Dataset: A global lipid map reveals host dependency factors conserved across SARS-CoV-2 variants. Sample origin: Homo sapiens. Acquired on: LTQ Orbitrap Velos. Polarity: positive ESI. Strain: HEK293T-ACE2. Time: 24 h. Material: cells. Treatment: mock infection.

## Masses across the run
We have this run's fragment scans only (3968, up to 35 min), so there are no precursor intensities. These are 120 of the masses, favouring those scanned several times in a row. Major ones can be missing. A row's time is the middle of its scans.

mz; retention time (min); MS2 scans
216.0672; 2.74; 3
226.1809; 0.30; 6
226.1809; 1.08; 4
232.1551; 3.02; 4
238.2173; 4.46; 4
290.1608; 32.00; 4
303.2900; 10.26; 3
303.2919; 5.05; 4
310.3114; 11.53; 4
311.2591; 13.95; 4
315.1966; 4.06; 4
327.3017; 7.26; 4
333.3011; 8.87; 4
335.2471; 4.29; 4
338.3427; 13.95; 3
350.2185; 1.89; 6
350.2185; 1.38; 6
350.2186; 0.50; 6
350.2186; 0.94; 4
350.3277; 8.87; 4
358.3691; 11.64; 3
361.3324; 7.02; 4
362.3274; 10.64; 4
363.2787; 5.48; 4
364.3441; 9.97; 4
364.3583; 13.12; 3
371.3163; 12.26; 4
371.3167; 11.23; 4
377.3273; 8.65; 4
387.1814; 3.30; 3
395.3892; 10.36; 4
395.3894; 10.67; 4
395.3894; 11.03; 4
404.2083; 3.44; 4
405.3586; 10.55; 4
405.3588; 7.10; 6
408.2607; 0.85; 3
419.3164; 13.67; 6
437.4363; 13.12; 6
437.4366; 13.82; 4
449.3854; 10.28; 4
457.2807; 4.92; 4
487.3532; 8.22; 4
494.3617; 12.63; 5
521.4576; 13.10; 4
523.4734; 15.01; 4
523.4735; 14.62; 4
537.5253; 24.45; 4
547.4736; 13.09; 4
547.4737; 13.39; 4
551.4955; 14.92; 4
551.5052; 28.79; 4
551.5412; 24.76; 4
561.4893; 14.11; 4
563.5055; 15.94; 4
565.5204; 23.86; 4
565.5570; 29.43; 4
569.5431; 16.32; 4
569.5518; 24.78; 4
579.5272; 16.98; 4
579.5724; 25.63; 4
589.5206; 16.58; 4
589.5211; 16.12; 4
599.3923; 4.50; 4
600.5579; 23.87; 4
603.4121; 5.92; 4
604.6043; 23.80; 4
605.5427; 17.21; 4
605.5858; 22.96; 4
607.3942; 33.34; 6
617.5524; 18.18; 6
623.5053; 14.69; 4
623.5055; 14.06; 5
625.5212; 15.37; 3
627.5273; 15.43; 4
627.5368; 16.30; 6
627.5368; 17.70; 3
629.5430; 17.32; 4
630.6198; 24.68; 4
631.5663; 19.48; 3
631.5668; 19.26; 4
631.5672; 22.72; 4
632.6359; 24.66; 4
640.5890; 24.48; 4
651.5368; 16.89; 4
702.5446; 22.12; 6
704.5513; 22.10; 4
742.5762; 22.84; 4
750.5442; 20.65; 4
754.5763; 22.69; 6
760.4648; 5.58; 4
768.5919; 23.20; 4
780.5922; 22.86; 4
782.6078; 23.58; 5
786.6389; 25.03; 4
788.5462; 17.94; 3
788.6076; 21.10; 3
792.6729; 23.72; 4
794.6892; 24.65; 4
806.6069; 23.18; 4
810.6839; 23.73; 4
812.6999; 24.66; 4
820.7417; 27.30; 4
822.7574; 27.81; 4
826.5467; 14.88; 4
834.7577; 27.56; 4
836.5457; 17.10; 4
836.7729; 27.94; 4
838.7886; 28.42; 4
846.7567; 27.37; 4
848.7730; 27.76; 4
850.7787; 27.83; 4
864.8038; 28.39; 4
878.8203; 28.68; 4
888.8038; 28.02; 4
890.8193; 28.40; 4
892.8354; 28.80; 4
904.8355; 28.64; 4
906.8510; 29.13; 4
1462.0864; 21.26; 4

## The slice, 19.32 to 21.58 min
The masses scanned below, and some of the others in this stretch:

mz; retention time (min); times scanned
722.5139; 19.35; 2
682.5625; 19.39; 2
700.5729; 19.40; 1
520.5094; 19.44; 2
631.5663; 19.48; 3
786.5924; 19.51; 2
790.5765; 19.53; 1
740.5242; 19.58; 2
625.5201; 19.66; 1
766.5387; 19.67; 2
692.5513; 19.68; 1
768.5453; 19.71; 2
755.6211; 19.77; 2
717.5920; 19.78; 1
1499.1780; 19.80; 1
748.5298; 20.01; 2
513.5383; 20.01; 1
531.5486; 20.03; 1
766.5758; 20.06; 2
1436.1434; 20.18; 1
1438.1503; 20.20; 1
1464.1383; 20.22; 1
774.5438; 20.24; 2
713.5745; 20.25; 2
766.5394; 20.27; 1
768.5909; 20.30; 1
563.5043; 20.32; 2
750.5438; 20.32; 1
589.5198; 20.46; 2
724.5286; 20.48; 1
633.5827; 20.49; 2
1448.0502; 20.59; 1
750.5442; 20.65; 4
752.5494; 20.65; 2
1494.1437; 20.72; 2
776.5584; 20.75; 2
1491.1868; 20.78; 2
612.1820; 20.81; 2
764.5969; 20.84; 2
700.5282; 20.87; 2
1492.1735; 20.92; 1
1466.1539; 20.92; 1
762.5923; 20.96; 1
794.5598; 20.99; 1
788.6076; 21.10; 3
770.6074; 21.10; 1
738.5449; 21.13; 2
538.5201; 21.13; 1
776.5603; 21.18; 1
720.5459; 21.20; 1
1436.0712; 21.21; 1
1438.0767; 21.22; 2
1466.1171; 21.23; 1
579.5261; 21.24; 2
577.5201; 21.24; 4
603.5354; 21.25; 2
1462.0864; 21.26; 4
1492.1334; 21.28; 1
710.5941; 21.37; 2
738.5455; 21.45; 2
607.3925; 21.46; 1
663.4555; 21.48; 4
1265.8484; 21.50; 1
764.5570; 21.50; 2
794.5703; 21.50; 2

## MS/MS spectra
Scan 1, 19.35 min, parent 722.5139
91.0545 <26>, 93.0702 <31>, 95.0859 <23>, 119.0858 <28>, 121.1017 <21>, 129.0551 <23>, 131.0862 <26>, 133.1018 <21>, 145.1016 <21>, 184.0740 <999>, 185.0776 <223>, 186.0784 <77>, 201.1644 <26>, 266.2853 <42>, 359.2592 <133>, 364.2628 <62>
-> The ion is C41H73NO7P+. Confidence 0.99.
Peak assignments: 184.0740 = C5H15NO4P+ | 266.2853 = C18H36N+ | 359.2592 = C23H35O3+ | 364.2628 = C18H39NO4P+

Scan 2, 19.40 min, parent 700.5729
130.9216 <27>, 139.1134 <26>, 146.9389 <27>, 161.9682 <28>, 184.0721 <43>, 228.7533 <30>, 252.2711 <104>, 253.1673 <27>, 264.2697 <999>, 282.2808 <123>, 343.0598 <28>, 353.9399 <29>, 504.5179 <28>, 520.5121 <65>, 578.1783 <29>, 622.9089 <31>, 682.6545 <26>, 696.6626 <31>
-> HexCer 18:1;O2/16:0, C40H77NO8, [M+H]+; hexosylceramide by its class-specific fragments. Double-bond positions are not determined.
Peak assignments: 264.2697 = C18H34N+ | 282.2808 = C18H36NO+ | 520.5121 = C34H66NO2+

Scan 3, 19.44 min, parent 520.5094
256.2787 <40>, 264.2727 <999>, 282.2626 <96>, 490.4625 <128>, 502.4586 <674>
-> Best ion formula, uncertain: C34H66NO2+. Some main peaks are unassigned, so the spectrum may be mixed.

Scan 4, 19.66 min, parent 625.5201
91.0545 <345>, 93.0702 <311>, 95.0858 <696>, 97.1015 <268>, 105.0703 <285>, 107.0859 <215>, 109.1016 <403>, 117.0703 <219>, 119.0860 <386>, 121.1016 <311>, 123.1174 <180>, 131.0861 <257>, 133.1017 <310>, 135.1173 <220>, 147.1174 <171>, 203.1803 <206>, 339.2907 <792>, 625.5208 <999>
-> The ion is C41H69O4+. Confidence 0.98.
Peak assignments: 91.0545 = C7H7+ | 93.0702 = C7H9+ | 95.0858 = C7H11+ | 97.1015 = C7H13+ | 105.0703 = C8H9+ | 107.0859 = C8H11+ | 109.1016 = C8H13+ | 117.0703 = C9H9+ | 119.0860 = C9H11+ | 121.1016 = C9H13+ | 123.1174 = C9H15+ | 131.0861 = C10H11+ | 133.1017 = C10H13+ | 135.1173 = C10H15+ | 147.1174 = C11H15+ | 203.1803 = C15H23+ | 339.2907 = C21H39O3+ | 625.5208 = C41H69O4+ precursor

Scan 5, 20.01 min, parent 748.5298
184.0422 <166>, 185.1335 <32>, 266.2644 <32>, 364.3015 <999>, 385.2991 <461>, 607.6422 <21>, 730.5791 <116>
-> A weak lead: PE 38:5, C43H76NO8P, [M+H-H2O]+. Confidence 0.51.
Peak assignments: 364.3015 = C26H38N+ | 385.2991 = C25H39NO2+•

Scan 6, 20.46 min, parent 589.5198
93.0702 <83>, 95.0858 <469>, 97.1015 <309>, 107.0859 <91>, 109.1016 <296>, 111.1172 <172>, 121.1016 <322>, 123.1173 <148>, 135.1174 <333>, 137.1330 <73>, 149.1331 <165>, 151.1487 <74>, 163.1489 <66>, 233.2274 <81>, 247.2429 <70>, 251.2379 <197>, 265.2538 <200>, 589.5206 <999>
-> C38H69O4+; most likely C38H70O5 as [M+H-H2O]+. No structure assigned. Confidence 0.94. Likely class: Glycerolipids.
Peak assignments: 93.0702 = C7H9+ | 95.0858 = C7H11+ | 97.1015 = C7H13+ | 107.0859 = C8H11+ | 109.1016 = C8H13+ | 111.1172 = C8H15+ | 121.1016 = C9H13+ | 123.1173 = C9H15+ | 135.1174 = C10H15+ | 137.1330 = C10H17+ | 149.1331 = C11H17+ | 151.1487 = C11H19+ | 163.1489 = C12H19+ | 233.2274 = C17H29+ | 247.2429 = C18H31+ | 251.2379 = C17H31O+ | 265.2538 = C18H33O+ | 589.5206 = C38H69O4+ precursor

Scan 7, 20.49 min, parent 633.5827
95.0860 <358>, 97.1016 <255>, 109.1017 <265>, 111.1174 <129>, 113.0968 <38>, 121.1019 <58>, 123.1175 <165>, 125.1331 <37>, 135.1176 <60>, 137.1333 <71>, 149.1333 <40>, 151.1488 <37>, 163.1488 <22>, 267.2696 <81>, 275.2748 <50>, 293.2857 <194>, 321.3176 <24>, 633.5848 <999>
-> Best ion formula, uncertain: C41H77O4+. Confidence 0.81.
Peak assignments: 95.0860 = C7H11+ | 97.1016 = C7H13+ | 109.1017 = C8H13+ | 111.1174 = C8H15+ | 113.0968 = C7H13O+ | 121.1019 = C9H13+ | 123.1175 = C9H15+ | 125.1331 = C9H17+ | 135.1176 = C10H15+ | 137.1333 = C10H17+ | 149.1333 = C11H17+ | 151.1488 = C11H19+ | 163.1488 = C12H19+ | 267.2696 = C18H35O+ | 275.2748 = C20H35+ | 293.2857 = C20H37O+ | 321.3176 = C22H41O+ | 633.5848 = C41H77O4+ precursor

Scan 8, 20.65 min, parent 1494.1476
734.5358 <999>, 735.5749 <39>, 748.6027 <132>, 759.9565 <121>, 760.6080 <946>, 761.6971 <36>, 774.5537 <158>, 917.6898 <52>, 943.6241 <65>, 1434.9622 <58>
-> Best ion formula, uncertain: C80H164N2NaO16P2+. Another ion of the same compound would help confirm this. Some main peaks are unassigned, so the spectrum may be mixed.

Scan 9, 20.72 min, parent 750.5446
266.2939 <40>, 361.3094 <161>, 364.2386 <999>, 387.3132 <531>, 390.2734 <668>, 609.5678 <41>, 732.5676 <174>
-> The ion is C43H77NO7P+. This scan alone may not settle the call.

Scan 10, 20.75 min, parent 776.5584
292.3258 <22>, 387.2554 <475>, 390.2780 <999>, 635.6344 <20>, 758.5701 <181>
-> Best ion formula, uncertain: C45H79NO7P+. Confidence 0.80.
Peak assignments: 387.2554 = C24H35O4+ | 390.2780 = C20H41NO4P+

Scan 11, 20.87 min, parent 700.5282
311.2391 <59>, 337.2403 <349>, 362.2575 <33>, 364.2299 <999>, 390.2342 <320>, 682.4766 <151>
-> The ion is C39H75NO7P+. Confidence 0.97. Likely class: Glycerophospholipids. This scan alone may not settle the call.
Peak assignments: 311.2391 = C22H31O+ | 364.2299 = C24H30NO2+

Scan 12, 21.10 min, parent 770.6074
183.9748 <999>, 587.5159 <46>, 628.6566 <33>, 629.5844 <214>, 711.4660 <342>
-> Best ion formula, uncertain: C44H85NO7P+. This scan alone may not settle the call. Some main peaks are unassigned, so the spectrum may be mixed.

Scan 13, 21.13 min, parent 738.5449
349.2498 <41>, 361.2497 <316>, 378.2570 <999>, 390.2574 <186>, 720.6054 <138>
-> The ion is C42H77NO7P+. This scan alone may not settle the call. Confidence 0.98.

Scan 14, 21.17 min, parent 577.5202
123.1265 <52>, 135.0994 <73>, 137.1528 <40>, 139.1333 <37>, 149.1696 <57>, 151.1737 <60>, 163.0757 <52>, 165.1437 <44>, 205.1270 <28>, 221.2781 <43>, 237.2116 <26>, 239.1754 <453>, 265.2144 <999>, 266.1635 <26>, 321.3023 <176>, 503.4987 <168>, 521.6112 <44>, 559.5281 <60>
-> Best ion formula, uncertain: C37H69O4+. This scan alone may not settle the call.

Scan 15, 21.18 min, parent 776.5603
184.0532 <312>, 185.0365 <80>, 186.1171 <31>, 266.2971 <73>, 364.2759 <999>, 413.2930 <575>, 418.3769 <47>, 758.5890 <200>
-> Best ion formula, uncertain: C45H79NO7P+. Confidence 0.62.
Peak assignments: 185.0365 = C8H10O3P+

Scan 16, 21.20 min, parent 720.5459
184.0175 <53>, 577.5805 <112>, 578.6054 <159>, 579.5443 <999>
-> Best ion formula, uncertain: C39H77NO8P+. What was isolated is the M+2 isotope of that ion.

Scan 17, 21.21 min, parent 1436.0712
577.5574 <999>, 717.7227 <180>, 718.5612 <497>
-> The ion is C78H153N2O16P2+. Another ion of the same compound would help confirm this. Some main peaks are unassigned, so the spectrum may be mixed.

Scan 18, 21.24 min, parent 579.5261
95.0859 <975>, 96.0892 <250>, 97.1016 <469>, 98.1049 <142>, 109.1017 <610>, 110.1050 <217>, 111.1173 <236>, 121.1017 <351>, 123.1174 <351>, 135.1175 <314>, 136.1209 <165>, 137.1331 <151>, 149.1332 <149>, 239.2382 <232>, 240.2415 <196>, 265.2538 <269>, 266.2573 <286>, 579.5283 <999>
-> By mass alone: 149.1332 C11H17+, 137.1331 C10H17+, 135.1175 C10H15+, 123.1174 C9H15+, 121.1017 C9H13+, 111.1173 C8H15+, 109.1017 C8H13+, 97.1016 C7H13+, 95.0859 C7H11+. Ranked ion formulas (unconfirmed): C39H67N2O+ 0.14. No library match.

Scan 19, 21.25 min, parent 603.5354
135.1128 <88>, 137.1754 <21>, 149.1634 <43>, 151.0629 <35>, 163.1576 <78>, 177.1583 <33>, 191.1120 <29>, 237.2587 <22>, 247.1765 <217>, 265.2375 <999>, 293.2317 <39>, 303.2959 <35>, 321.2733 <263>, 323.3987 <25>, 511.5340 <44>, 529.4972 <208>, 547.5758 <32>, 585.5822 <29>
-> Best ion formula, uncertain: C39H71O4+. This scan alone may not settle the call. Some main peaks are unassigned, so the spectrum may be mixed.

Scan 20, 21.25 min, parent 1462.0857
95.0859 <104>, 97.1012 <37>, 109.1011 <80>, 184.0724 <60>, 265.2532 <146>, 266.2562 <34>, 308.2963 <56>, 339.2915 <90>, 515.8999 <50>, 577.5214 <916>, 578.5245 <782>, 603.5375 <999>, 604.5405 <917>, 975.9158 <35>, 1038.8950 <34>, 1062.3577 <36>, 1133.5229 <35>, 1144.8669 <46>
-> By mass alone: 109.1011 C8H13+, 95.0859 C7H11+. Formula: undetermined. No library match.

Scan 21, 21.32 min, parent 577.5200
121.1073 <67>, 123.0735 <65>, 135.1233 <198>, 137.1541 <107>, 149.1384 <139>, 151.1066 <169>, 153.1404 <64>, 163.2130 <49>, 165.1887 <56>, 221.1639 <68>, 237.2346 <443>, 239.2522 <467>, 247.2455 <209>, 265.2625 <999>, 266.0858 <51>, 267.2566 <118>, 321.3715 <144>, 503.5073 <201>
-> The ion is C37H69O4+. This scan alone may not settle the call. Some main peaks are unassigned, so the spectrum may be mixed.

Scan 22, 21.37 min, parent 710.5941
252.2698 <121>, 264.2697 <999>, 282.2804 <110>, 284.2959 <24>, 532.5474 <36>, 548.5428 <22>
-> C42H80NO7+; most likely C42H81NO8 as [M+H-H2O]+. No structure assigned. Confidence 0.99.
Peak assignments: 252.2698 = C17H34N+ | 264.2697 = C18H34N+ | 282.2804 = C18H36NO+

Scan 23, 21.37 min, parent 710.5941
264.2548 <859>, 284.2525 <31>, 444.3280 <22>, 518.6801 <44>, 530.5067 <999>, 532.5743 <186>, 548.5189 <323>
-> C42H80NO7+; most likely C42H81NO8 as [M+H-H2O]+. No structure assigned. This scan alone may not settle the call. Confidence 0.92.
Peak assignments: 530.5067 = C36H66O2+•

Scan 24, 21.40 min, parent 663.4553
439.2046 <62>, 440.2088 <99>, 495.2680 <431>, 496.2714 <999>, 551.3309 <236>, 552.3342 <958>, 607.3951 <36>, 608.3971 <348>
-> [M+H]+ of C42H63O4P, probably Tris(2,4-di-tert-butylphenyl)phosphate, CC(C)(C)c1ccc(OP(=O)(Oc2ccc(C(C)(C)C)cc2C(C)(C)C)Oc2ccc(C(C)(C)C)cc2C(C)(C)C)c(C(C)(C)C)c1.

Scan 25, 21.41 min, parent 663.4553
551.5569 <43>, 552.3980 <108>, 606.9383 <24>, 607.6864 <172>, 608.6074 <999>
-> The ion is C42H64O4P+. This scan alone may not settle the call. Some main peaks are unassigned, so the spectrum may be mixed.

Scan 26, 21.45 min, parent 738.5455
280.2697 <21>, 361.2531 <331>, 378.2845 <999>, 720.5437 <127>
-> Best ion formula, uncertain: C42H77NO7P+. This scan alone may not settle the call.

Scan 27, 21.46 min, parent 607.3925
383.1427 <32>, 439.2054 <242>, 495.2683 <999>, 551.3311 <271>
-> C38H56O4P+; most likely C38H55O4P as [M+H]+. No structure assigned. Confidence 0.88. Likely class: Organic phosphoric acids and derivatives.
Structure candidates for C38H55O4P [M+H]+, most likely first: CC(C)(C)c1ccc(OP(=O)(Oc2ccc(C(C)(C)C)cc2C(C)(C)C)Oc2ccc(C(C)(C)C)cc2C(C)(C)C)cc1 (in silico) (16%) | (2-tert-butylphenyl) bis(2,4-ditert-butylphenyl) phosphate, CC(C)(C)c1ccc(OP(=O)(Oc2ccccc2C(C)(C)C)Oc2ccc(C(C)(C)C)cc2C(C)(C)C)c(C(C)(C)C)c1 (4%) | none of these (80%)
Peak assignments: 439.2054 = C26H32O4P+ | 495.2683 = C30H40O4P+ | 551.3311 = C34H48O4P+ loss of C4H8

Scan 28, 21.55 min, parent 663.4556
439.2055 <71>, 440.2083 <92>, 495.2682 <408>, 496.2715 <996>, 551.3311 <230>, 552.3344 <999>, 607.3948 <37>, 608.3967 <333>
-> [M+H]+ of C42H63O4P, probably Tris(2,4-di-tert-butylphenyl)phosphate, CC(C)(C)c1ccc(OP(=O)(Oc2ccc(C(C)(C)C)cc2C(C)(C)C)Oc2ccc(C(C)(C)C)cc2C(C)(C)C)c(C(C)(C)C)c1.

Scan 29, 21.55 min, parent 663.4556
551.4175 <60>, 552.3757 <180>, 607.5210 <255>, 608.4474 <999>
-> The ion is C42H64O4P+. This scan alone may not settle the call. Some main peaks are unassigned, so the spectrum may be mixed.

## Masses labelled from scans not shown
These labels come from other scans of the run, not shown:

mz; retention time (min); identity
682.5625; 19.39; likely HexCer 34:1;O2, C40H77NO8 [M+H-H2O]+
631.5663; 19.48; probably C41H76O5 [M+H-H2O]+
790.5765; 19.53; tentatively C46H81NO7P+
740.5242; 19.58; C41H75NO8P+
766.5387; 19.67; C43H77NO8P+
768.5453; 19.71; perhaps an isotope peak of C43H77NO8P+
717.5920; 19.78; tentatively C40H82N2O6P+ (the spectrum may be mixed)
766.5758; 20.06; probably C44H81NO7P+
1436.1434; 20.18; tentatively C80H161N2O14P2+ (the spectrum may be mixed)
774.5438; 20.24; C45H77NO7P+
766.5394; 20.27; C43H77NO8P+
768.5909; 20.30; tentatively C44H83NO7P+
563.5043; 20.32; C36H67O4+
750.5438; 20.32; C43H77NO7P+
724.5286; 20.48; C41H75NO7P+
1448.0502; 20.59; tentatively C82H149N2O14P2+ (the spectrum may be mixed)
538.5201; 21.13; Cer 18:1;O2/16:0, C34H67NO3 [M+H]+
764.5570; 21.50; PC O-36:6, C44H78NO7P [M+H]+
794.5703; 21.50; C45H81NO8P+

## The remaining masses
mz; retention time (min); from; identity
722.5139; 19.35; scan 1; C41H73NO7P+
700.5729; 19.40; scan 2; HexCer 18:1;O2/16:0, C40H77NO8 [M+H]+
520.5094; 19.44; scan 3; tentatively C34H66NO2+ (the spectrum may be mixed)
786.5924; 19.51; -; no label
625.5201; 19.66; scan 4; C41H69O4+
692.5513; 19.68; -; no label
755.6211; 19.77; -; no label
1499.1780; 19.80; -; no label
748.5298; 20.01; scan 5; tentatively PE 38:5, C43H76NO8P [M+H-H2O]+
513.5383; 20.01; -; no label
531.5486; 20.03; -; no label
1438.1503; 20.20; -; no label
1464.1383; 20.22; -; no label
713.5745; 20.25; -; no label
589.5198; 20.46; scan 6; probably C38H70O5 [M+H-H2O]+
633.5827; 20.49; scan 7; tentatively C41H77O4+
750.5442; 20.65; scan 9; probably C43H77NO7P+
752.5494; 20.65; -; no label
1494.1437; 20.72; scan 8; tentatively C80H164N2NaO16P2+ (the spectrum may be mixed)
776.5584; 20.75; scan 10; tentatively C45H79NO7P+
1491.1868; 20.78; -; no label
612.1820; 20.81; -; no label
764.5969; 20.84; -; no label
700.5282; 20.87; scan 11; probably C39H75NO7P+
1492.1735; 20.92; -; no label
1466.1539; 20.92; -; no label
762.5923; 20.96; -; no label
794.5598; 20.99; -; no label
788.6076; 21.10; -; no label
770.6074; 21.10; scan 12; tentatively C44H85NO7P+ (the spectrum may be mixed)
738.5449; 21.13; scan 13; probably C42H77NO7P+
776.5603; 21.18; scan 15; tentatively C45H79NO7P+
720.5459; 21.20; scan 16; perhaps an isotope peak of C39H77NO8P+
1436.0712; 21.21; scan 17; probably C78H153N2O16P2+ (the spectrum may be mixed)
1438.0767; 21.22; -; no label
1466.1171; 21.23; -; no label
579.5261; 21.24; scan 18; no label
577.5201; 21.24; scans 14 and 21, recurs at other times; tentatively C37H69O4+ (perhaps background, or a peak's tail)
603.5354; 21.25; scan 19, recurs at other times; tentatively C39H71O4+ (the spectrum may be mixed) (perhaps background, or a peak's tail)
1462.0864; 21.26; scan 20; no label
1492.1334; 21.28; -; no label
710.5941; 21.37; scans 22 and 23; probably C42H81NO8 [M+H-H2O]+
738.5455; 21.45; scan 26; tentatively C42H77NO7P+
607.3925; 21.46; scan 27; probably C38H55O4P [M+H]+
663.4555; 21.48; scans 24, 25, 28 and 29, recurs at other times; likely Tris(2,4-di-tert-butylphenyl)phosphate, C42H63O4P [M+H]+, usually a lab contaminant (perhaps background, or a peak's tail)
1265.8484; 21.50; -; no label